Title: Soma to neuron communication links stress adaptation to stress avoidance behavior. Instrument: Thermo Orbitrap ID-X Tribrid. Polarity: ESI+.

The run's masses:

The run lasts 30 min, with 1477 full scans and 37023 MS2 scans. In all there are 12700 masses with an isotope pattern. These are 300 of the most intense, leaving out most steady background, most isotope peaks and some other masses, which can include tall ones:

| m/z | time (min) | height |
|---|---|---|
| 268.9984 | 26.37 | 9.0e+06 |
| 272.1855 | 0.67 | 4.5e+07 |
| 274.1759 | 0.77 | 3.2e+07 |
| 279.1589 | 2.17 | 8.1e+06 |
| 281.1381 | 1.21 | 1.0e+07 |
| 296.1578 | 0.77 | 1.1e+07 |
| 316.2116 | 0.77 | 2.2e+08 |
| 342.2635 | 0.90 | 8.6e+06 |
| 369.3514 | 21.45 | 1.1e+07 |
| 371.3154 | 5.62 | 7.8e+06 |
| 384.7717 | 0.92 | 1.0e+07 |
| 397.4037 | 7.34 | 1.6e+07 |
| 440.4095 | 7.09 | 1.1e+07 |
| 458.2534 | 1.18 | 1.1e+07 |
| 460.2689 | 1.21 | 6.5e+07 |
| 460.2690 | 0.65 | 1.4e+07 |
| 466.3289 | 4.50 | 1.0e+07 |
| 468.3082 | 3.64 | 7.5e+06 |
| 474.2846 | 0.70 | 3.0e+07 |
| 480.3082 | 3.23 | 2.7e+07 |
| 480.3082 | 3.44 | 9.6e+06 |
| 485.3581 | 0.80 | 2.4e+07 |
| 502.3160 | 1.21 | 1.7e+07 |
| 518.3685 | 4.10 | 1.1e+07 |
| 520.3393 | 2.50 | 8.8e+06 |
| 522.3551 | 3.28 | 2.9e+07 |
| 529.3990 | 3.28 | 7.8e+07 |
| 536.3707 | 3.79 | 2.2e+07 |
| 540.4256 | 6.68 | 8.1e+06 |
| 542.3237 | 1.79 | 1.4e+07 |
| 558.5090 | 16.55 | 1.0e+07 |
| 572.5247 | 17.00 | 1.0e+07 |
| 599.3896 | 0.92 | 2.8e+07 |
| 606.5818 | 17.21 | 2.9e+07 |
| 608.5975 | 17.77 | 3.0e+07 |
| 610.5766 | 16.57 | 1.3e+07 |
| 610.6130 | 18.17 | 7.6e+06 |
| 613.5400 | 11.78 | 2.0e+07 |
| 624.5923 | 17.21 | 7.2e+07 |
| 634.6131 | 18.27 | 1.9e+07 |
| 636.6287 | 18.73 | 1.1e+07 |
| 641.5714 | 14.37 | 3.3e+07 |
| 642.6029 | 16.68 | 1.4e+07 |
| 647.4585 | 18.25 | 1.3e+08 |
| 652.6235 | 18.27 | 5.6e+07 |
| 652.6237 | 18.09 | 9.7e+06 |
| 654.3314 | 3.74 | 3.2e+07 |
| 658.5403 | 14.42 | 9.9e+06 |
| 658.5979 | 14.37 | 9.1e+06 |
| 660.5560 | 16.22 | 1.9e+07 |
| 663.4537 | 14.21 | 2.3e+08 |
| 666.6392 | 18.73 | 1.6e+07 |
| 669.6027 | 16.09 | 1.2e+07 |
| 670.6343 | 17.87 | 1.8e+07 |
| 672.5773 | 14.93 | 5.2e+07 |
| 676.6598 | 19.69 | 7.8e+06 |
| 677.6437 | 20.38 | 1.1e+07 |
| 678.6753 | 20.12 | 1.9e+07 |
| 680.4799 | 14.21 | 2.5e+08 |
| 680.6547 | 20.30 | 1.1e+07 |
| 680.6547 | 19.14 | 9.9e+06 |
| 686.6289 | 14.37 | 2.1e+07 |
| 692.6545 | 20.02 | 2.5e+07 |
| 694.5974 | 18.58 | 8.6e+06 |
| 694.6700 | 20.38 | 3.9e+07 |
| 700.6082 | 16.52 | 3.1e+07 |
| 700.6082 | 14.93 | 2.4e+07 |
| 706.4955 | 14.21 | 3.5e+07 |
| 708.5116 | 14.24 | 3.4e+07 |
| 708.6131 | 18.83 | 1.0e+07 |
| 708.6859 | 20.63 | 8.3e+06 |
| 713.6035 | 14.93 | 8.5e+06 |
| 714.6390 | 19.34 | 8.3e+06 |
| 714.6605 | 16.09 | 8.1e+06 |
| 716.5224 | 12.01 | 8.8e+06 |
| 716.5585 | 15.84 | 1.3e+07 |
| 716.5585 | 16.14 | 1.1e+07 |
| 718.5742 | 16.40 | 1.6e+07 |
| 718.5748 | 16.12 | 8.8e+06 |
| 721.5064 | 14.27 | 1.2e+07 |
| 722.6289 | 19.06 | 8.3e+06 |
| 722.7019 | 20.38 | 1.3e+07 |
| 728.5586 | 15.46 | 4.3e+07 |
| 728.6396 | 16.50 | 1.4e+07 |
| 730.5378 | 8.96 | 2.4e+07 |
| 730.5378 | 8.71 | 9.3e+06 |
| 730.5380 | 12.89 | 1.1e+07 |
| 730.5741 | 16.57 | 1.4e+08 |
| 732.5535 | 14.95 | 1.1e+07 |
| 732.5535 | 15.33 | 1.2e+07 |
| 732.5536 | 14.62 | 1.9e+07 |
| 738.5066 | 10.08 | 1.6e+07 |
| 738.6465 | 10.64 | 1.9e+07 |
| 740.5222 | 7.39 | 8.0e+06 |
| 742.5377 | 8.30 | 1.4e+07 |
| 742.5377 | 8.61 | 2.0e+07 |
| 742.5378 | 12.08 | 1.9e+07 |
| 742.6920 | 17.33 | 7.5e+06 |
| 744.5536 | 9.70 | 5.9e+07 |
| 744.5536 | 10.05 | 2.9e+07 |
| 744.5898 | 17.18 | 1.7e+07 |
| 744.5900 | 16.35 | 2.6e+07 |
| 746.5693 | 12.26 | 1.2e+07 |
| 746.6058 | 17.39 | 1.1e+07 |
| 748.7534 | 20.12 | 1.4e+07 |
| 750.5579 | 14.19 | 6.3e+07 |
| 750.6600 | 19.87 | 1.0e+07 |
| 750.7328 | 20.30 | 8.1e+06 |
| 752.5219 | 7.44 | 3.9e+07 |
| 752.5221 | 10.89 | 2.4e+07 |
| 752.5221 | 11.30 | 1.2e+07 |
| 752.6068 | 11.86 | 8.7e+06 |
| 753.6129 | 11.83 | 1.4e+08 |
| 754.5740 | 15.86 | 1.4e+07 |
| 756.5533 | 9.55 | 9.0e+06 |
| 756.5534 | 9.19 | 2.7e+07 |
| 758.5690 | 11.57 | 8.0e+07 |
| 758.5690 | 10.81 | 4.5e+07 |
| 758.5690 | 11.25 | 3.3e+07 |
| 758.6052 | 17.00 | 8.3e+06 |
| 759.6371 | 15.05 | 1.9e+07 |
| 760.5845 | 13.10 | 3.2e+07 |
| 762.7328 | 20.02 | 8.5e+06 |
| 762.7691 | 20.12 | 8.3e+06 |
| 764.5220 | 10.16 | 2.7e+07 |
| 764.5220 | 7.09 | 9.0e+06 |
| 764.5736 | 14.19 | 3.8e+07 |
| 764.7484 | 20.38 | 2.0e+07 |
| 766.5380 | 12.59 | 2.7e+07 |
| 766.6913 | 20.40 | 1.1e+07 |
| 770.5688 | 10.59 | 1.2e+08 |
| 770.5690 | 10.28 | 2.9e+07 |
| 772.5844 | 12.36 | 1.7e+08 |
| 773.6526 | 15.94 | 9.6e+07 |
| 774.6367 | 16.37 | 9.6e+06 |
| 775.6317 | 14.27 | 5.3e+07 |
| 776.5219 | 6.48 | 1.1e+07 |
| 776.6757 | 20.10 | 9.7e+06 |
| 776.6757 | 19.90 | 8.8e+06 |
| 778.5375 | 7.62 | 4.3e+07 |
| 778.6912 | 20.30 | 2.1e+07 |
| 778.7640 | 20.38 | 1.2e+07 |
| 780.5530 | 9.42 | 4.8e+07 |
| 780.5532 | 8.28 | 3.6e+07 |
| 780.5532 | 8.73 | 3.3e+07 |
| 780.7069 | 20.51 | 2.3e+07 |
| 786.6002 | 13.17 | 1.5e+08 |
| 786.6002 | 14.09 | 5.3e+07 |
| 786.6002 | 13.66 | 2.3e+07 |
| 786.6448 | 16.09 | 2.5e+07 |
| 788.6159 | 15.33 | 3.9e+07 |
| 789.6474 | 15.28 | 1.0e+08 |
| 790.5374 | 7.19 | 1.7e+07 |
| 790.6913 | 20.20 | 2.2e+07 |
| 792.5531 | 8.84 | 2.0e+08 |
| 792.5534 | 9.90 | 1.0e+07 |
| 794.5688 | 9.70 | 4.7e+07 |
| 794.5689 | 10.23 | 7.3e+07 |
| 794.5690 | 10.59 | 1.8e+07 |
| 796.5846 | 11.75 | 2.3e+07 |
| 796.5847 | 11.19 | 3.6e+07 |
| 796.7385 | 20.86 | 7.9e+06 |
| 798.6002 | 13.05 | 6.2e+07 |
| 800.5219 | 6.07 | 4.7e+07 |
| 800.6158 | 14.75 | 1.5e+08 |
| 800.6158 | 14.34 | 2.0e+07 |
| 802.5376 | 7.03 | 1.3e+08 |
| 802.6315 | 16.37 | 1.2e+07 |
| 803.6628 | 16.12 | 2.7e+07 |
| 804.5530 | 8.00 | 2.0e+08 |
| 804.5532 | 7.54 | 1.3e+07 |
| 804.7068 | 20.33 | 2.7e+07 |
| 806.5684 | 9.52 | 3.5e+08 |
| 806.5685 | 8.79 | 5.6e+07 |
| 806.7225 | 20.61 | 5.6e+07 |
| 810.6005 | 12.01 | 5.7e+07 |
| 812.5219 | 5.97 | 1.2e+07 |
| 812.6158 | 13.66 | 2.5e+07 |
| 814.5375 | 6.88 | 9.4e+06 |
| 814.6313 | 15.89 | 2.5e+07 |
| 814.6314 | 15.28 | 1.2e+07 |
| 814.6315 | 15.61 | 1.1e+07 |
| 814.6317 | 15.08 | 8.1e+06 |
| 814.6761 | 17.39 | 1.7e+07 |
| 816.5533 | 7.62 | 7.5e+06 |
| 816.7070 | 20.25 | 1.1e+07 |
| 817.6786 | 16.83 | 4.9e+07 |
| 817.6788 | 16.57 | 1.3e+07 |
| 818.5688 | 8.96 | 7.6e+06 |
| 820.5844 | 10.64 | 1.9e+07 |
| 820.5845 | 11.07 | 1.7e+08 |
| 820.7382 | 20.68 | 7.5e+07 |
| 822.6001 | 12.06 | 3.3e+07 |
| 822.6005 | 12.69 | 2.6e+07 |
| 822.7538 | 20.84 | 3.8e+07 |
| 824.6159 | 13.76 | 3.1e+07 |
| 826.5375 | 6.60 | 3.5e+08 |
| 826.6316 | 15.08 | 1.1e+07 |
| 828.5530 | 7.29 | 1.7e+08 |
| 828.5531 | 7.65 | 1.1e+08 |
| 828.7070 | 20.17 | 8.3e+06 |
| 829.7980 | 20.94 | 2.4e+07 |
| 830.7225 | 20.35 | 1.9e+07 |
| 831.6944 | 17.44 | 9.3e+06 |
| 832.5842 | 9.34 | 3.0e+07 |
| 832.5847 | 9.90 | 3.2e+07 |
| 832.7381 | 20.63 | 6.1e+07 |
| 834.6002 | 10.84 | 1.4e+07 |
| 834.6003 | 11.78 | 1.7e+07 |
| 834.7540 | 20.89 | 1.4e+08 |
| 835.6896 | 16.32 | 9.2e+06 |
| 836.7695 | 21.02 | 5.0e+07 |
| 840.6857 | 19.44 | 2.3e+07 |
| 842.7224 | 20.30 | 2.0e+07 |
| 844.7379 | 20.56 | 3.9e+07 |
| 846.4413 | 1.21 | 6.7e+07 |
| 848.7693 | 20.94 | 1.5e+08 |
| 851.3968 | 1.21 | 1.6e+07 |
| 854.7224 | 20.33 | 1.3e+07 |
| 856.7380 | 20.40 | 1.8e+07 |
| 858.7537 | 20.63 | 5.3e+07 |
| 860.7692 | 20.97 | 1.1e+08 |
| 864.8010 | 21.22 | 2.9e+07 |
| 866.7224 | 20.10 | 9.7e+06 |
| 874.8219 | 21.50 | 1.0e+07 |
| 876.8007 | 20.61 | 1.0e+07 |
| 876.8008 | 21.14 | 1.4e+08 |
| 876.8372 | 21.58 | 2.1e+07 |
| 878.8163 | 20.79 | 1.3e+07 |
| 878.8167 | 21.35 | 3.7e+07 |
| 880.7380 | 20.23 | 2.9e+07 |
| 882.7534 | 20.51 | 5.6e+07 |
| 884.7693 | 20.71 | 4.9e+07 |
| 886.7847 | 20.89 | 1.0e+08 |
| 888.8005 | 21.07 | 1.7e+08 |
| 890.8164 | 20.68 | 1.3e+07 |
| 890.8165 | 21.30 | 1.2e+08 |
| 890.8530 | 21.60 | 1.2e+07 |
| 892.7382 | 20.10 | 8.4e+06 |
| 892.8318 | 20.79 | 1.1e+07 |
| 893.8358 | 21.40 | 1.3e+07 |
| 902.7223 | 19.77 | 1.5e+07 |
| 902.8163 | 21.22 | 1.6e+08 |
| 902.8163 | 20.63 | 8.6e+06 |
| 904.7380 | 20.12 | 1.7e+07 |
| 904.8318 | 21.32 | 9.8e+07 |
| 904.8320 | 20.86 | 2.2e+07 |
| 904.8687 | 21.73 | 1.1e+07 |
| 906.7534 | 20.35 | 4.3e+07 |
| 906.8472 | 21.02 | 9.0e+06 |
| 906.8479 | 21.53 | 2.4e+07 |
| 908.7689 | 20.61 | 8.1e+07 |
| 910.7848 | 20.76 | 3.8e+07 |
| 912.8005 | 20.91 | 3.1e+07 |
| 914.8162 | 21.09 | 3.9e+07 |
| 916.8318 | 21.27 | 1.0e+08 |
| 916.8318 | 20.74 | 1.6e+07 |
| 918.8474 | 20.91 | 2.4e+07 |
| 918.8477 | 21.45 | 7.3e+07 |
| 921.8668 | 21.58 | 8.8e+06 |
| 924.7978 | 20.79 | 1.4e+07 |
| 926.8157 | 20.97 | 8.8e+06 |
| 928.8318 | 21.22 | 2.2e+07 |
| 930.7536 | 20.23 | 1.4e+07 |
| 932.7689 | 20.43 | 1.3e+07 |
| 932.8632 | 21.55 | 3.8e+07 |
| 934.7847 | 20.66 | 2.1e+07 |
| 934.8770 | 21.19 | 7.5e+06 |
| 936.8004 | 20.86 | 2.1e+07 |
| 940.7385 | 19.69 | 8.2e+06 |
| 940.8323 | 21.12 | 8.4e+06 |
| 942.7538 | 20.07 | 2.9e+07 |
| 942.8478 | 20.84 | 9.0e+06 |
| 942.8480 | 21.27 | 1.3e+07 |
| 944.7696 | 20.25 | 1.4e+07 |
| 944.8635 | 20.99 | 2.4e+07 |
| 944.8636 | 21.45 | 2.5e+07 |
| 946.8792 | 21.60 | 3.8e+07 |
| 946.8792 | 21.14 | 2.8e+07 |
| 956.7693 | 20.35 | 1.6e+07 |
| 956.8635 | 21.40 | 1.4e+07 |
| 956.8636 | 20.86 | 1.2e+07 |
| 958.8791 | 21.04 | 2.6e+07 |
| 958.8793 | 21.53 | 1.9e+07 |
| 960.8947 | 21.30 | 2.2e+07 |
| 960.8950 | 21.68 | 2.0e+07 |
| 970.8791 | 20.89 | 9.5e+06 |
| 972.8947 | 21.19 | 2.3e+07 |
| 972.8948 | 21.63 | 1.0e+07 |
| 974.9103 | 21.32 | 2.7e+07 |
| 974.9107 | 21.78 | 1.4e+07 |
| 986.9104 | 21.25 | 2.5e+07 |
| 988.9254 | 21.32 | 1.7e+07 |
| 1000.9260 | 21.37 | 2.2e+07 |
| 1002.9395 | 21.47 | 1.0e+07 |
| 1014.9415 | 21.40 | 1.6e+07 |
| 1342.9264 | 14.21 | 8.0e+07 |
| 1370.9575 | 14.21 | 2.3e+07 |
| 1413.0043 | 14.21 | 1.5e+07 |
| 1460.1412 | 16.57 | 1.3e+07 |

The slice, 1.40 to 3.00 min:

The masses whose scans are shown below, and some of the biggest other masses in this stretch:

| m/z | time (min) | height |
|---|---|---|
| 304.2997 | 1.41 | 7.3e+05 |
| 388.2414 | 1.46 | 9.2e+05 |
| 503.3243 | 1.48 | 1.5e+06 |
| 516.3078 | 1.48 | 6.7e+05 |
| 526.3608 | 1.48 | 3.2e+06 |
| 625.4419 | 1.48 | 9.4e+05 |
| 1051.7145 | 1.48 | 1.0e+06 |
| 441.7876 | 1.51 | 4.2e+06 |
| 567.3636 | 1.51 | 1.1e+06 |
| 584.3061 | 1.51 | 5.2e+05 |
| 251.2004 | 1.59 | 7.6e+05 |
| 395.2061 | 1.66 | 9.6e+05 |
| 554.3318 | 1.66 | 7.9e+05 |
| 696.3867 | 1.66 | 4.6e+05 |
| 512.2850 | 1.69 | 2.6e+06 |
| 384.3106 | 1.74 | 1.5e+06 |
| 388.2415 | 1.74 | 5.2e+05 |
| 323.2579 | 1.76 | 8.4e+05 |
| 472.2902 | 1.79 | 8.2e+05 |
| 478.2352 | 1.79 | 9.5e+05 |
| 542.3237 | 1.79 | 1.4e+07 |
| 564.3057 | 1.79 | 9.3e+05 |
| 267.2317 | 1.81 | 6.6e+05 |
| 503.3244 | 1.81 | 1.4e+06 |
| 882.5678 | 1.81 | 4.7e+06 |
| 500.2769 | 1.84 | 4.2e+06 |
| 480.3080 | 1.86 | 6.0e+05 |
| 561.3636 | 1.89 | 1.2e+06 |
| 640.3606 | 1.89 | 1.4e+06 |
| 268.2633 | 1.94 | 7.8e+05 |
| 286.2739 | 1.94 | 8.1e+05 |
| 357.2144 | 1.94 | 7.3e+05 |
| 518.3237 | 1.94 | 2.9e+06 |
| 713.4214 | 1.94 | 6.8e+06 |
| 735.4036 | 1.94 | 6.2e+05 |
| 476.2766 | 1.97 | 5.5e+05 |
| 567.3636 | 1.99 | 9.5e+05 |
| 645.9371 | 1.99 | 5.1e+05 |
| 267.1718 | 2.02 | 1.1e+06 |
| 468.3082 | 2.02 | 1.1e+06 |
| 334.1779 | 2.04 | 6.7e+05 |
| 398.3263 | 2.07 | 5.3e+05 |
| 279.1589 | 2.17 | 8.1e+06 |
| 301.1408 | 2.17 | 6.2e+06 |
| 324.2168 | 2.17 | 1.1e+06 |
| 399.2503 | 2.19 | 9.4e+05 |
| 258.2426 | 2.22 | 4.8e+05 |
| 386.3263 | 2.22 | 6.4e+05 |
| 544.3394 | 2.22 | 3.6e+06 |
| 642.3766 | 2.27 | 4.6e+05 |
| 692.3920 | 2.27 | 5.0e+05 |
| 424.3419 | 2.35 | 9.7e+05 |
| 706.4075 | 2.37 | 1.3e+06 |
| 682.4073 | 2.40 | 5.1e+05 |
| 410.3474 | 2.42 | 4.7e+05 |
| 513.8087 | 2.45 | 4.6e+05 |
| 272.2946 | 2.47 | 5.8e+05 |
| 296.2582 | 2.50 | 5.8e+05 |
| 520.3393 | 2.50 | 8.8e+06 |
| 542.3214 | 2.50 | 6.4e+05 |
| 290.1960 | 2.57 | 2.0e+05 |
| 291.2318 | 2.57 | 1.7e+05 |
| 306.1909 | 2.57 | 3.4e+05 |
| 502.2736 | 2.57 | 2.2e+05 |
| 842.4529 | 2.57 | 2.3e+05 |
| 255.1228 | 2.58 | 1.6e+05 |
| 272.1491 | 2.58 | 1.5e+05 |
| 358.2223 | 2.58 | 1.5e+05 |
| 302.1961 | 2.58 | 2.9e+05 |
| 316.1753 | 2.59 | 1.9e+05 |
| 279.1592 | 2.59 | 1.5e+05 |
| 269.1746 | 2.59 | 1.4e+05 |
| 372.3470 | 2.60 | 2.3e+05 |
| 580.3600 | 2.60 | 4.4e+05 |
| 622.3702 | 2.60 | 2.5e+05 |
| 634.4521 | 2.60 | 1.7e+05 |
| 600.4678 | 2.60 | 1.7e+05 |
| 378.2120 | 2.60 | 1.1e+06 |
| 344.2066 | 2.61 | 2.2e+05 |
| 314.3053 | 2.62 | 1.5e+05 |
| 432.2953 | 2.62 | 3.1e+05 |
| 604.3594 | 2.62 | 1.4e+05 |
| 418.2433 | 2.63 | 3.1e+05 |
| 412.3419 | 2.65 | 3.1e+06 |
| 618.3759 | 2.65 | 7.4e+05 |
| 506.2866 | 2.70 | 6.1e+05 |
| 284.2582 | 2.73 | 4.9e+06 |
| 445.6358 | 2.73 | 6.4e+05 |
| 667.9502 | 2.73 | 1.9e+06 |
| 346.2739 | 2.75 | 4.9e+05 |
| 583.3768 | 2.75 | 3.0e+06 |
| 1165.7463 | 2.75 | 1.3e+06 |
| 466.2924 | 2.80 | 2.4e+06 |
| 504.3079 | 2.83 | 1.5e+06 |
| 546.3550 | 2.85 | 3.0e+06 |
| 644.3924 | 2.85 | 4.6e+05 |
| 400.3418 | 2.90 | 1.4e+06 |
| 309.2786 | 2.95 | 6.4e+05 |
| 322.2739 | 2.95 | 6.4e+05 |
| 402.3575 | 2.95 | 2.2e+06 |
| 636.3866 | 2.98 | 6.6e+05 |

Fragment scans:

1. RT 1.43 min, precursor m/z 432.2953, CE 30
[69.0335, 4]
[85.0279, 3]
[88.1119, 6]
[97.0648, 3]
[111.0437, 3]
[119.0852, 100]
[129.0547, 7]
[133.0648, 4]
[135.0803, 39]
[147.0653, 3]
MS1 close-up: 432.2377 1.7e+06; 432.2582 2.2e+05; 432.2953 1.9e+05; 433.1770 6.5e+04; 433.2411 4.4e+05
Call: Best ion formula, uncertain: C22H42NO7+. This ion alone may not settle the call. The spectrum may be mixed.
Peak assignments:
135.0803: C9H11O+
129.0547: C6H9O3+
119.0852: C9H11+
88.1119: C5H14N+
69.0335: C4H5O+

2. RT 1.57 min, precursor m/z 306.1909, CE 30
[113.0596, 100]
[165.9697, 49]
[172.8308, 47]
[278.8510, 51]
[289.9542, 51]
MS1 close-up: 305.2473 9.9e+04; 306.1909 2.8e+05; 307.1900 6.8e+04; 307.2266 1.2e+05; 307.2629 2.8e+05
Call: Ion formula C14H28NO6+; adduct and structure open. This scan alone may not settle the call. Much of the strong signal is not assigned to this ion.

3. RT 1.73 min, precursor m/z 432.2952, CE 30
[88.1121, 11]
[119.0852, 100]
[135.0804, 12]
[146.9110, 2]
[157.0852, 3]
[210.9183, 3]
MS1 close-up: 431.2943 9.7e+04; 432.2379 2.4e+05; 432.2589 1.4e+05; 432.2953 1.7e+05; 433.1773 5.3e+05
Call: Tentative formulas, best first: C22H42NO7+, score 0.89. If C22H42NO7+: assigned ions: 135.0804 C9H11O+, 119.0852 C9H11+. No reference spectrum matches. The spectrum may be mixed.

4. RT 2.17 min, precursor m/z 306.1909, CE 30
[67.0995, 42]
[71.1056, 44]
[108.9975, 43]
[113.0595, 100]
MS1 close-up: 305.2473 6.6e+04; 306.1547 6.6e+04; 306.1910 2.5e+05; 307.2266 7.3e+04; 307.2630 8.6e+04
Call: Best ion formula, uncertain: C14H28NO6+. This scan alone may not settle the call. Much of the strong signal is not assigned to this ion.

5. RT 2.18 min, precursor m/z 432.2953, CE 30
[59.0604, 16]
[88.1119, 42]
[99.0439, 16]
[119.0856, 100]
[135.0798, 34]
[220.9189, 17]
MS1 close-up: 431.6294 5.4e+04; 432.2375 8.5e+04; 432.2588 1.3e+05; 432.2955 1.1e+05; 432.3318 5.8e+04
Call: Best ion formula, uncertain: C22H42NO7+. This scan alone may not settle the call. The spectrum may be mixed.
Peak assignments:
135.0798: C9H11O+
119.0856: C9H11+
99.0439: C5H7O2+
88.1119: C5H14N+

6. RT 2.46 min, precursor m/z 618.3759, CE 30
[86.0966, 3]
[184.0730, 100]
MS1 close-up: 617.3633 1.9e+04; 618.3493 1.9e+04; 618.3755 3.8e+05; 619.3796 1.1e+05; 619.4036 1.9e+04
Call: Best ion formula, uncertain: C31H57NO9P+.
Peak assignments:
184.0730: C5H15NO4P+

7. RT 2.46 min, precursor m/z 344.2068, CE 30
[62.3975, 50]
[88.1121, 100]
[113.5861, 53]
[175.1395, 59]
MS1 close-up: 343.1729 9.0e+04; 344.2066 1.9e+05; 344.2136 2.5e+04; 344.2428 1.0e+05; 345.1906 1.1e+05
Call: Best ion formula, uncertain: C17H30NO6+. This ion alone may not settle the call. Much of the strong signal is not assigned to this ion. The spectrum may be mixed.

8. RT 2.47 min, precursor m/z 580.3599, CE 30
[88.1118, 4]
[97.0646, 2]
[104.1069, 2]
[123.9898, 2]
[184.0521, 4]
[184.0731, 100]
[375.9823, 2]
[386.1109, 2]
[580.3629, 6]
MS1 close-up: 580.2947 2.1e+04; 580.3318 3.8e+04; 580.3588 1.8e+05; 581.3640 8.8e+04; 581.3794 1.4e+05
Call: Likely formula C28H54NO9P ([M+H]+, ion C28H55NO9P+). Class: Glycerophospholipids. This scan alone may not settle the call.
Peak assignments:
580.3629: C28H55NO9P+ (precursor)
184.0731: C5H15NO4P+

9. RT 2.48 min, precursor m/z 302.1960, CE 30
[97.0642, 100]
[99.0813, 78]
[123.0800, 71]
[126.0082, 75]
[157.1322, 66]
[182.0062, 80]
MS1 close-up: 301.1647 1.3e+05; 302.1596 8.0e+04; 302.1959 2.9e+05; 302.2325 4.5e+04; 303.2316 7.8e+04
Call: Best ion formula, uncertain: C15H28NO5+.

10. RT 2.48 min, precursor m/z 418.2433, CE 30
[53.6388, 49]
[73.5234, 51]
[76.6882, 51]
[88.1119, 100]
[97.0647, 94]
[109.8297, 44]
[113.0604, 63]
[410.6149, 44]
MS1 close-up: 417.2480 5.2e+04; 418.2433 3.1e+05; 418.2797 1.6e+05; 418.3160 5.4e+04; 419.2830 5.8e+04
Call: Best ion formula, uncertain: C20H36NO8+. This scan alone may not settle the call.
Peak assignments:
113.0604: C6H9O2+
97.0647: C6H9O+
88.1119: C5H14N+

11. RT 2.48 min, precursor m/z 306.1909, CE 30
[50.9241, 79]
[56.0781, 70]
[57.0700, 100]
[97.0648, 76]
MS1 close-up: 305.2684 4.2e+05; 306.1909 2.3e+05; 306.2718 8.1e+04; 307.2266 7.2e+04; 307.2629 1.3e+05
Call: Best ion formula, uncertain: C14H28NO6+. This scan alone may not settle the call.
Peak assignments:
97.0648: C6H9O+
57.0700: C4H9+

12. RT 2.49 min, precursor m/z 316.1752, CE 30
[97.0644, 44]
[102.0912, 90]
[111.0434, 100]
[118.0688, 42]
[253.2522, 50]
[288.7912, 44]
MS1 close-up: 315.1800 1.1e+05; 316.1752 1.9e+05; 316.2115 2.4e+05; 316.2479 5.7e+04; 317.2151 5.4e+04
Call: Ion formula C15H26NO6+; adduct and structure open. This scan alone may not settle the call. The spectrum may be mixed.
Peak assignments:
111.0434: C6H7O2+
102.0912: C5H12NO+
97.0644: C6H9O+

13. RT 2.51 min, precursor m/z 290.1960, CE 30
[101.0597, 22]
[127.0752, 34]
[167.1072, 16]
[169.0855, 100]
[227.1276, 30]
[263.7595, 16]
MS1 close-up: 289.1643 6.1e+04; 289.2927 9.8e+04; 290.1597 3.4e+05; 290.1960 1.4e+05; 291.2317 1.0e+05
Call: Best ion formula, uncertain: C14H28NO5+. Much of the strong signal is not assigned to this ion. The spectrum may be mixed.

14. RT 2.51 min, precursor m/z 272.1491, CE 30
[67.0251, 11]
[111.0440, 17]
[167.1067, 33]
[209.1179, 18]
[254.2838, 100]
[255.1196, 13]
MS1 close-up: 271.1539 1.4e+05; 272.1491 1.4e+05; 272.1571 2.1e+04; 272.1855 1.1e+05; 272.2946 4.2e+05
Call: Best ion formula, uncertain: C13H22NO5+. This scan alone may not settle the call. The spectrum may be mixed.

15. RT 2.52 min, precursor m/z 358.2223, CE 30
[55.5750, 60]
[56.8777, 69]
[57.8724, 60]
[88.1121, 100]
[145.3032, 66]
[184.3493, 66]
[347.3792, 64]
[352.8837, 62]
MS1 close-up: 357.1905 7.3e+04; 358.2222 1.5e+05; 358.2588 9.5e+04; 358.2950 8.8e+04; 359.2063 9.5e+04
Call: Best ion formula, uncertain: C18H32NO6+. This ion alone may not settle the call. Much of the strong signal is not assigned to this ion. The spectrum may be mixed.

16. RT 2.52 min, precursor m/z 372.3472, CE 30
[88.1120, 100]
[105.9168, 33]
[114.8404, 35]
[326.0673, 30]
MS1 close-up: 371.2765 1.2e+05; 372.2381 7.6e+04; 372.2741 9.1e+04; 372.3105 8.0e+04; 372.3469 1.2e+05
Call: Best ion formula, uncertain: C22H46NO3+. The spectrum may be mixed.
Peak assignments:
88.1120: C5H14N+

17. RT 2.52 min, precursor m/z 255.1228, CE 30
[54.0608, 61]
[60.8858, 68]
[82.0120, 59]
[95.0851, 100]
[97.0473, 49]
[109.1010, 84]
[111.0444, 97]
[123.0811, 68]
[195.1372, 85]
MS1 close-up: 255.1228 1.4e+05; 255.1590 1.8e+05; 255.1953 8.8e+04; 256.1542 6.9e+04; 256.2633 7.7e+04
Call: Best ion formula, uncertain: C13H19O5+. This scan alone may not settle the call. The spectrum may be mixed.
Peak assignments:
123.0811: C8H11O+ (C5H8O4 lost)
111.0444: C6H7O2+ (C7H12O3 lost)
109.1010: C8H13+ (C5H6O5 lost)
95.0851: C7H11+ (C6H8O5 lost)

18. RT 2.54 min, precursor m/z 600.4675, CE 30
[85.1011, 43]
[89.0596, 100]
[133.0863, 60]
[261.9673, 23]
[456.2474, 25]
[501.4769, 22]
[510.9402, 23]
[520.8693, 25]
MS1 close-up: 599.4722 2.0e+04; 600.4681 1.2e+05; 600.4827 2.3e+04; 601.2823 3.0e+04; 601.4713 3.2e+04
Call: Tentatively Polidocanol, CCCCCCCCCCCCOCCOCCOCCOCCOCCOCCOCCOCCOCCO or a related isomer (C30H62O10, [M+NH4]+). Class: Organooxygen compounds.
Peak assignments:
133.0863: C6H13O3+
89.0596: C4H9O2+
85.1011: C6H13+

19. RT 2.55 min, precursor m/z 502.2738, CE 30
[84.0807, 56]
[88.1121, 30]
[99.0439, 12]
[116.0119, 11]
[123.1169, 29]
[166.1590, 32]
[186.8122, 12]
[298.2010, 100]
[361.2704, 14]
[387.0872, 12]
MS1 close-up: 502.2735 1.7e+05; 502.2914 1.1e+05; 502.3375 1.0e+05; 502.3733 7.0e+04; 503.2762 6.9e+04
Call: Fragments with one fitting formula: 166.1590 C11H20N+, 123.1169 C9H15+, 99.0439 C5H7O2+, 88.1121 C5H14N+, 84.0807 C5H10N+. Commonly read as 84.0807 (lysine or pipecolate immonium), though other structures fit. No confident formula. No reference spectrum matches. The spectrum may be mixed.

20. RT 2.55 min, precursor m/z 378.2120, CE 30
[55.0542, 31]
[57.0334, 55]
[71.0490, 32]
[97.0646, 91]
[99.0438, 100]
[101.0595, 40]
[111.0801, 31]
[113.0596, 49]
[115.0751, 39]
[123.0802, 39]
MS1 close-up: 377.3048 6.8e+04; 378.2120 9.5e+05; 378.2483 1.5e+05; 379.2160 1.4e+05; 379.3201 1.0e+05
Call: Ion formula C17H32NO8+; adduct and structure open.
Peak assignments:
123.0802: C8H11O+
115.0751: C6H11O2+
113.0596: C6H9O2+
111.0801: C7H11O+
101.0595: C5H9O2+
99.0438: C5H7O2+
97.0646: C6H9O+
71.0490: C4H7O+
57.0334: C3H5O+
55.0542: C4H7+

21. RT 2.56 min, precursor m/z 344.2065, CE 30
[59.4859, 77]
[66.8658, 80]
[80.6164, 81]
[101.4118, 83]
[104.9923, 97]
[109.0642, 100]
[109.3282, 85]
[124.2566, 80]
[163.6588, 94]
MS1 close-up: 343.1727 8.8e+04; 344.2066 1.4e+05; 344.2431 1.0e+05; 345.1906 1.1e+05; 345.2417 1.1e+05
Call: Best ion formula, uncertain: C17H30NO6+. This ion alone may not settle the call. Much of the strong signal is not assigned to this ion. The spectrum may be mixed.

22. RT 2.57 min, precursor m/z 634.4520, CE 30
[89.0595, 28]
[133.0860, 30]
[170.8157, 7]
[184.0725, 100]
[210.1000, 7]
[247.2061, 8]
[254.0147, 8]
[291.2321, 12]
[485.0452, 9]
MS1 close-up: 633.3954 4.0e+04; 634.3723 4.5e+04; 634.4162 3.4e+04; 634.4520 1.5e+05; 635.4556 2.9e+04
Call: Fragments with one fitting formula: 133.0860 C6H13O3+, 89.0595 C4H9O2+. Commonly read as 133.0860 (polyethylene glycol unit), 89.0595 (polyethylene glycol unit), though other structures fit. No confident formula. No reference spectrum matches.

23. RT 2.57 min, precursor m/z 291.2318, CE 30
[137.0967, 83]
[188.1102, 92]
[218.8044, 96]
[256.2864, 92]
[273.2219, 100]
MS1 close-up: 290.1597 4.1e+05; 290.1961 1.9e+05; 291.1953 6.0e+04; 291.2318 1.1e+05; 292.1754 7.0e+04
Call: Ion formula C19H31O2+; adduct and structure open. Possibly formed in the source. Much of the strong signal is not assigned to this ion. The spectrum may be mixed.

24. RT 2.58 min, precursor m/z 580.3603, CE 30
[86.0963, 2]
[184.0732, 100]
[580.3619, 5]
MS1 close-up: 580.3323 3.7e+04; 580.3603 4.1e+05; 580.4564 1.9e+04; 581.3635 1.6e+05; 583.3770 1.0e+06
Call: Likely formula C28H54NO9P ([M+H]+, ion C28H55NO9P+). Class: Glycerophospholipids.
Peak assignments:
580.3619: C28H55NO9P+ (precursor)
184.0732: C5H15NO4P+

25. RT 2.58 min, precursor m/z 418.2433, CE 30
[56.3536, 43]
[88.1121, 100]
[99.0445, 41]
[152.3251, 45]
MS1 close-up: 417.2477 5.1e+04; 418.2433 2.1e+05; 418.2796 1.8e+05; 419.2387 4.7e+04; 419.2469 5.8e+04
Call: Best ion formula, uncertain: C20H36NO8+. This scan alone may not settle the call. The spectrum may be mixed.
Peak assignments:
99.0445: C5H7O2+
88.1121: C5H14N+

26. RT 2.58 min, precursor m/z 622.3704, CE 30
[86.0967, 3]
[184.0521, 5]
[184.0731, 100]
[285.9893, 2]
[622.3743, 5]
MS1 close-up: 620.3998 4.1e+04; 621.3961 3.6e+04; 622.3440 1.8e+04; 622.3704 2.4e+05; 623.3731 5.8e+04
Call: A weak lead: PC 22:2;O2, C30H56NO10P, [M+H]+. This scan alone may not settle the call.
Peak assignments:
622.3743: C30H57NO10P+ (precursor)
184.0731: C5H15NO4P+

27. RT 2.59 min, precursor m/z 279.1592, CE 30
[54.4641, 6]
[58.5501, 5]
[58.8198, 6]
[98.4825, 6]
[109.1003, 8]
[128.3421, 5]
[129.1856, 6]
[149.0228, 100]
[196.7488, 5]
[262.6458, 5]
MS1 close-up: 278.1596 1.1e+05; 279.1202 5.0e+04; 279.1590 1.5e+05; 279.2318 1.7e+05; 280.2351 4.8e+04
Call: Tentatively Dibutyl phthalate, CCCCOC(=O)c1ccccc1C(=O)OCCCC or a related isomer (C16H22O4, [M+H]+). Class: Benzene and substituted derivatives. This scan alone may not settle the call. The spectrum may be mixed.
Chance of each structure for C16H22O4 [M+H]+:
Dibutyl phthalate, CCCCOC(=O)c1ccccc1C(=O)OCCCC: 0.29
Butyl isobutyl phthalate, CCCCOC(=O)c1ccccc1C(=O)OCC(C)C: 0.06
Octyl hydrogen phthalate, CCCCCCCCOC(=O)c1ccccc1C(=O)O: 0.04
not listed: 0.61
Peak assignments:
149.0228: C8H5O3+ (C8H18O lost)
109.1003: C8H13+ (C8H10O4 lost)

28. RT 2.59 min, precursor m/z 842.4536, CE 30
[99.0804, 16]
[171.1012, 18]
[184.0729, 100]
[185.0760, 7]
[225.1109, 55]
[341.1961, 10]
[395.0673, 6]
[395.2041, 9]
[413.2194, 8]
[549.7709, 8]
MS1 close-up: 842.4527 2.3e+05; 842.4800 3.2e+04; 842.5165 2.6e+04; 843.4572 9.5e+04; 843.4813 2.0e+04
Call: Fragments with one fitting formula: 171.1012 C9H15O3+, 99.0804 C6H11O+. No confident formula. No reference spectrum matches.

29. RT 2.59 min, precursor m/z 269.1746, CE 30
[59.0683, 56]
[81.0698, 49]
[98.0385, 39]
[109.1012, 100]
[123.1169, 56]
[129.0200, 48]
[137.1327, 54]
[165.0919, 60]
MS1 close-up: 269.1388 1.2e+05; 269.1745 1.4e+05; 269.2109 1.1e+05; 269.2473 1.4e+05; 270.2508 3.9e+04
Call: Best ion formula, uncertain: C15H25O4+. The spectrum may be mixed.
Peak assignments:
137.1327: C10H17+ (C5H8O4 lost)
123.1169: C9H15+ (C6H10O4 lost)
109.1012: C8H13+ (C7H12O4 lost)
81.0698: C6H9+ (C9H16O4 lost)

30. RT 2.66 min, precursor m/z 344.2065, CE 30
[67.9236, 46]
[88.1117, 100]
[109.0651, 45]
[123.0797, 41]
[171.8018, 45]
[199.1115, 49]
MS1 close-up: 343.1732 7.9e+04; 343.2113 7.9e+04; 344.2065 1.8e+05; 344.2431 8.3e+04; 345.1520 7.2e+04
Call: Ion formula C17H30NO6+; adduct and structure open. This ion alone may not settle the call.
Peak assignments:
199.1115: C14H15O+
123.0797: C8H11O+
109.0651: C7H9O+
88.1117: C5H14N+

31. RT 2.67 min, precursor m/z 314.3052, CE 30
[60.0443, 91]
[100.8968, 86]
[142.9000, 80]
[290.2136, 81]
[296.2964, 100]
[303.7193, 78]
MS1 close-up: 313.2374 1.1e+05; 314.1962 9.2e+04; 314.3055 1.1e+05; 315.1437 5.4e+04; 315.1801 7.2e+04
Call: Best ion formula, uncertain: C19H40NO2+. Much of the strong signal is not assigned to this ion. The spectrum may be mixed.

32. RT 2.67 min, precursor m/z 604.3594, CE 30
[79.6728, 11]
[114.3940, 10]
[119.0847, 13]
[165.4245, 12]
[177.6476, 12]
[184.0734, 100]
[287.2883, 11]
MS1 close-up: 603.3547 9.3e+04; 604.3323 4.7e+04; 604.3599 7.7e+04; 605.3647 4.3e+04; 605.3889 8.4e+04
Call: Best ion formula, uncertain: C30H55NO9P+. This ion alone may not settle the call. The spectrum may be mixed.
Peak assignments:
184.0734: C5H15NO4P+
119.0847: C9H11+

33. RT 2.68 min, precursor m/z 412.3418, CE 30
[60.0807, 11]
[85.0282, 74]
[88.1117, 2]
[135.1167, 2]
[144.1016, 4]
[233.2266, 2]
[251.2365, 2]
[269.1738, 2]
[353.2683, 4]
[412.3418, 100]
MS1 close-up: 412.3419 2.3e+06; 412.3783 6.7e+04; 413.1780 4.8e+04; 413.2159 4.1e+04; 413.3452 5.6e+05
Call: [M+H]+ of CAR 17:1, C24H45NO4 (rule-based lipid annotation).
Peak assignments:
412.3418: C24H46NO4+ (precursor)
353.2683: C21H37O4+ (C3H9N lost)
144.1016: C7H14NO2+
85.0282: C4H5O2+
60.0807: C3H10N+

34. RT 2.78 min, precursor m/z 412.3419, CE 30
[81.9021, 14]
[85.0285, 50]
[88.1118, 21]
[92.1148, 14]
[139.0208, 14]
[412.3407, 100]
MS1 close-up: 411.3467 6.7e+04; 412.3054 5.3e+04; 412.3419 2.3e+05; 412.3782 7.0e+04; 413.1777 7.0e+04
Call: Best ion formula, uncertain: C24H46NO4+.
Peak assignments:
412.3407: C24H46NO4+ (precursor)
88.1118: C5H14N+
85.0285: C4H5O2+

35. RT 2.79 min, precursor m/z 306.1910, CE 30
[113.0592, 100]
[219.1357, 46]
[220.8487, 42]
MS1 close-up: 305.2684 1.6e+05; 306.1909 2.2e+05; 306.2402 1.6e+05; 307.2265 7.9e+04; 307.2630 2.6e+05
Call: Best ion formula, uncertain: C14H28NO6+. The spectrum may be mixed.
Peak assignments:
113.0592: C6H9O2+ (C8H19NO4 lost)

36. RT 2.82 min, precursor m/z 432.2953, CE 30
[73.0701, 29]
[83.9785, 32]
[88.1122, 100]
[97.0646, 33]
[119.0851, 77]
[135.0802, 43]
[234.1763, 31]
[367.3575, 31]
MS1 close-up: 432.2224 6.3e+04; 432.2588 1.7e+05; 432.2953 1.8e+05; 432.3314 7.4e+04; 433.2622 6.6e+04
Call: Best ion formula, uncertain: C22H42NO7+. This scan alone may not settle the call. The spectrum may be mixed.
Peak assignments:
135.0802: C9H11O+
119.0851: C9H11+
97.0646: C6H9O+
88.1122: C5H14N+

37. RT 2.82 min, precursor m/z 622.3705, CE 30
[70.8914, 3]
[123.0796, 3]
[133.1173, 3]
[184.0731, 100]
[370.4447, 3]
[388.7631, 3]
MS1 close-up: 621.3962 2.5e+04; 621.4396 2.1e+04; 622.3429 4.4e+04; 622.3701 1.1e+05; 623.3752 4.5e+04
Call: A weak lead: PC 22:2;O2, C30H56NO10P, [M+H]+. This scan alone may not settle the call.
Peak assignments:
184.0731: C5H15NO4P+

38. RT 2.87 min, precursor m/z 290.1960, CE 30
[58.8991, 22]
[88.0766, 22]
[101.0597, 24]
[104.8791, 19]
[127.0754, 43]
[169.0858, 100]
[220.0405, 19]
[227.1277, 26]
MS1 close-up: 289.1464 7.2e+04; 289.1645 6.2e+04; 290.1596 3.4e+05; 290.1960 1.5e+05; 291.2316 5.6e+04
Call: Likely formula C14H24O5 ([M+NH4]+, ion C14H28NO5+). Much of the strong signal is not assigned to this ion. The spectrum may be mixed.

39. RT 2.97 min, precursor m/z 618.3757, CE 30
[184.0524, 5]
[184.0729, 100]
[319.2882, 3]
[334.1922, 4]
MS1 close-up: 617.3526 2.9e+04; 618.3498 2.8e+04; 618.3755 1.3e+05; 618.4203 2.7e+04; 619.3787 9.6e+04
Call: Best ion formula, uncertain: C31H57NO9P+. This ion alone may not settle the call.
Peak assignments:
184.0729: C5H15NO4P+

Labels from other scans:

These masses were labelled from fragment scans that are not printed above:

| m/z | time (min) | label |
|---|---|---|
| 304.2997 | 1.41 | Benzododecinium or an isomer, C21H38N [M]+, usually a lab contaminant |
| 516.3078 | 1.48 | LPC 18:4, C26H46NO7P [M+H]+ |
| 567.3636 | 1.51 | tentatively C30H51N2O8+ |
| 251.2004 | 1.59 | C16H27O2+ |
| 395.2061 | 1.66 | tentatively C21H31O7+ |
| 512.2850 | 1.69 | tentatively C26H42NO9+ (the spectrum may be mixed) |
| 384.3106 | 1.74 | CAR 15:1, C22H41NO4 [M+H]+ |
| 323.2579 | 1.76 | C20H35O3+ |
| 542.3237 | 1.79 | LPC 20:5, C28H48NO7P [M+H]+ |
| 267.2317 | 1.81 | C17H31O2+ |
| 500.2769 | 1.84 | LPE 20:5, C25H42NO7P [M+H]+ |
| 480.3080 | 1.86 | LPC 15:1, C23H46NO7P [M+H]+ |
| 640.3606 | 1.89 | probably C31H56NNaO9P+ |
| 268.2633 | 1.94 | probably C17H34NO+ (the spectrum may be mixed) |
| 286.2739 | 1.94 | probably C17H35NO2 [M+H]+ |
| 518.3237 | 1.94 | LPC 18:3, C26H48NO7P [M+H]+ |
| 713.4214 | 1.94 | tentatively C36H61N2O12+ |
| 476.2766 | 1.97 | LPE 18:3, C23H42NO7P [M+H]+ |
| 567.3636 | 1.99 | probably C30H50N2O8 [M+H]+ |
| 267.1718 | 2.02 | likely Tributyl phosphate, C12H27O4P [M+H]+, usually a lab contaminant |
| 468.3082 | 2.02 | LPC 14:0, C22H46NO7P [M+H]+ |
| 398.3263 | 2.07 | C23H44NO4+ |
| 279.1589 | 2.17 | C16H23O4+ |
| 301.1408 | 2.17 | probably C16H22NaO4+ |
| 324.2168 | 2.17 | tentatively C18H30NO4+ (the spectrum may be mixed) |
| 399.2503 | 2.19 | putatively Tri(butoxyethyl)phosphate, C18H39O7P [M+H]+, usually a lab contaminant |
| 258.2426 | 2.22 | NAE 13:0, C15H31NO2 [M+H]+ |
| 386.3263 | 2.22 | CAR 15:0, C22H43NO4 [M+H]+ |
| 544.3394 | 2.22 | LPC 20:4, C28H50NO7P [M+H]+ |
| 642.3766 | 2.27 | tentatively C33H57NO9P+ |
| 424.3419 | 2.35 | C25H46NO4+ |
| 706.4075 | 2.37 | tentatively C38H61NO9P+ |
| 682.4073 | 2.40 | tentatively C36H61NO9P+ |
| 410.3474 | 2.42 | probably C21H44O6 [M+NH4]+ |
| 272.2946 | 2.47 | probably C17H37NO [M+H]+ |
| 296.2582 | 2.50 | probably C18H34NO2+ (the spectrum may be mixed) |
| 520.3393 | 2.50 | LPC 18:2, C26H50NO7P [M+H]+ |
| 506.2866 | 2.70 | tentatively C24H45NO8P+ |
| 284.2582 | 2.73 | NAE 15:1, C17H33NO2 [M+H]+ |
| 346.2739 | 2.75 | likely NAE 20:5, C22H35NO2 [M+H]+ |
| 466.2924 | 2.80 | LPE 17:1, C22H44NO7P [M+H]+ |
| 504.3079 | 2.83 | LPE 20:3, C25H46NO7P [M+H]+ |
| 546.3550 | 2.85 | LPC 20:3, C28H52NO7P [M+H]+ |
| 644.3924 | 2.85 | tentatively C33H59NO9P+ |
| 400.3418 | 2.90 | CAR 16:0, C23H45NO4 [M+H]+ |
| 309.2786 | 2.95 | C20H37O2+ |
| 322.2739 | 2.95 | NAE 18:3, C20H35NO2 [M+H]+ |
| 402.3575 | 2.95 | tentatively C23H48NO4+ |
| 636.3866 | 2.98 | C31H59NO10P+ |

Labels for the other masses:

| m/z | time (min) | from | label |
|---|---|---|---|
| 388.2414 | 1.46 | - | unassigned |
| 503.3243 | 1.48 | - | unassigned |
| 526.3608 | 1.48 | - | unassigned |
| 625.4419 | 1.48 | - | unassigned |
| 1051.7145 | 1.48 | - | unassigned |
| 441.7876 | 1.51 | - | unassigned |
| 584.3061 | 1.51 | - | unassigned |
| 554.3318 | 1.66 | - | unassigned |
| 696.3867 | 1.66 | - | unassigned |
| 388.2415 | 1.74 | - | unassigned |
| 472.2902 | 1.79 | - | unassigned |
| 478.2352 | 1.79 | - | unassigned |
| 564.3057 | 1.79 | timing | probably [M+Na]+ of the molecule that gives 542.3237 (LPC 20:5) |
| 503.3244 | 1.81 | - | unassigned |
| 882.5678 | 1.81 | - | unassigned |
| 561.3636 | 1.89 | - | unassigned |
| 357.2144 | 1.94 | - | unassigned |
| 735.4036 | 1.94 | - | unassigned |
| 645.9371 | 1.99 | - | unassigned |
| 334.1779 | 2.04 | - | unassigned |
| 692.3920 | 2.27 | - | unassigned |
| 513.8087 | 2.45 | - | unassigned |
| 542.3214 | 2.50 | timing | probably [M+Na]+ of the molecule that gives 520.3393 (LPC 18:2) |
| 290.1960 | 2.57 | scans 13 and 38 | probably C14H24O5 [M+NH4]+ (the spectrum may be mixed) |
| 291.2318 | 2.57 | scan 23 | probably C19H31O2+ (the spectrum may be mixed) |
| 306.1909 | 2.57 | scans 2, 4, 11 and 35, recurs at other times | probably C14H28NO6+ (the spectrum may be mixed) (perhaps background, or a peak's tail) |
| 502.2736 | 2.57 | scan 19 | unassigned |
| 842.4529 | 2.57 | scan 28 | unassigned |
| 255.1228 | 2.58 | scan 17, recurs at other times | tentatively C13H19O5+ (the spectrum may be mixed) (perhaps background, or a peak's tail) |
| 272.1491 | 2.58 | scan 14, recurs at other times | tentatively C13H22NO5+ (the spectrum may be mixed) (perhaps background, or a peak's tail) |
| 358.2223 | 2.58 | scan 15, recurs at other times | tentatively C18H32NO6+ (the spectrum may be mixed) (perhaps background, or a peak's tail) |
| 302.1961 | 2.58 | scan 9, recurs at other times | tentatively C15H28NO5+ (perhaps background, or a peak's tail) |
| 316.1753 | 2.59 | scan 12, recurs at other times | probably C15H26NO6+ (the spectrum may be mixed) (perhaps background, or a peak's tail) |
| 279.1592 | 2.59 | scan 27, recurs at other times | tentatively Dibutyl phthalate or an isomer, C16H22O4 [M+H]+ (the spectrum may be mixed), usually a lab contaminant (perhaps background, or a peak's tail) |
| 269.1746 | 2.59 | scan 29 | tentatively C15H25O4+ (the spectrum may be mixed) |
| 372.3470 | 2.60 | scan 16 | tentatively C22H46NO3+ (the spectrum may be mixed) |
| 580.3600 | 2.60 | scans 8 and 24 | probably C28H54NO9P [M+H]+ |
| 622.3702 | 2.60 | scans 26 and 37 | tentatively PC 22:2;O2, C30H56NO10P [M+H]+ |
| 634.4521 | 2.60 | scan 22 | unassigned |
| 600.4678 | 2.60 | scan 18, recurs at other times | tentatively Polidocanol or an isomer, C30H62O10 [M+NH4]+, usually a lab contaminant (perhaps background, or a peak's tail) |
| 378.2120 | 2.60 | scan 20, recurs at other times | C17H32NO8+ (perhaps background, or a peak's tail) |
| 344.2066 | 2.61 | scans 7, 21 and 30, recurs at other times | tentatively C17H30NO6+ (the spectrum may be mixed) (perhaps background, or a peak's tail) |
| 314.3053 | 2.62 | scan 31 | tentatively C19H40NO2+ (the spectrum may be mixed) |
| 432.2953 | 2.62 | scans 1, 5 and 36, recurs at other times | tentatively C22H42NO7+ (the spectrum may be mixed) (perhaps background, or a peak's tail) |
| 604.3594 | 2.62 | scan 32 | tentatively C30H55NO9P+ (the spectrum may be mixed) |
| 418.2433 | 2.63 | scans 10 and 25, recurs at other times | tentatively C20H36NO8+ (perhaps background, or a peak's tail) |
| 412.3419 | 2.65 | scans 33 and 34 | CAR 17:1, C24H45NO4 [M+H]+ |
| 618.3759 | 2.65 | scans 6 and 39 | tentatively C31H57NO9P+ |
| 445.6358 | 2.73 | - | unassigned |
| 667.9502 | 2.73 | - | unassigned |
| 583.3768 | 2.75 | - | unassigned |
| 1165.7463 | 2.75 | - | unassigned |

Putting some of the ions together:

- At 1.79 min, 2 masses probably come from one molecule, LPC 20:5 (C28H48NO7P): 542.3237 [M+H]+ and 564.3057 [M+Na]+.
- At 2.50 min, 2 masses probably come from one molecule, LPC 18:2 (C26H50NO7P): 520.3393 [M+H]+ and 542.3214 [M+Na]+.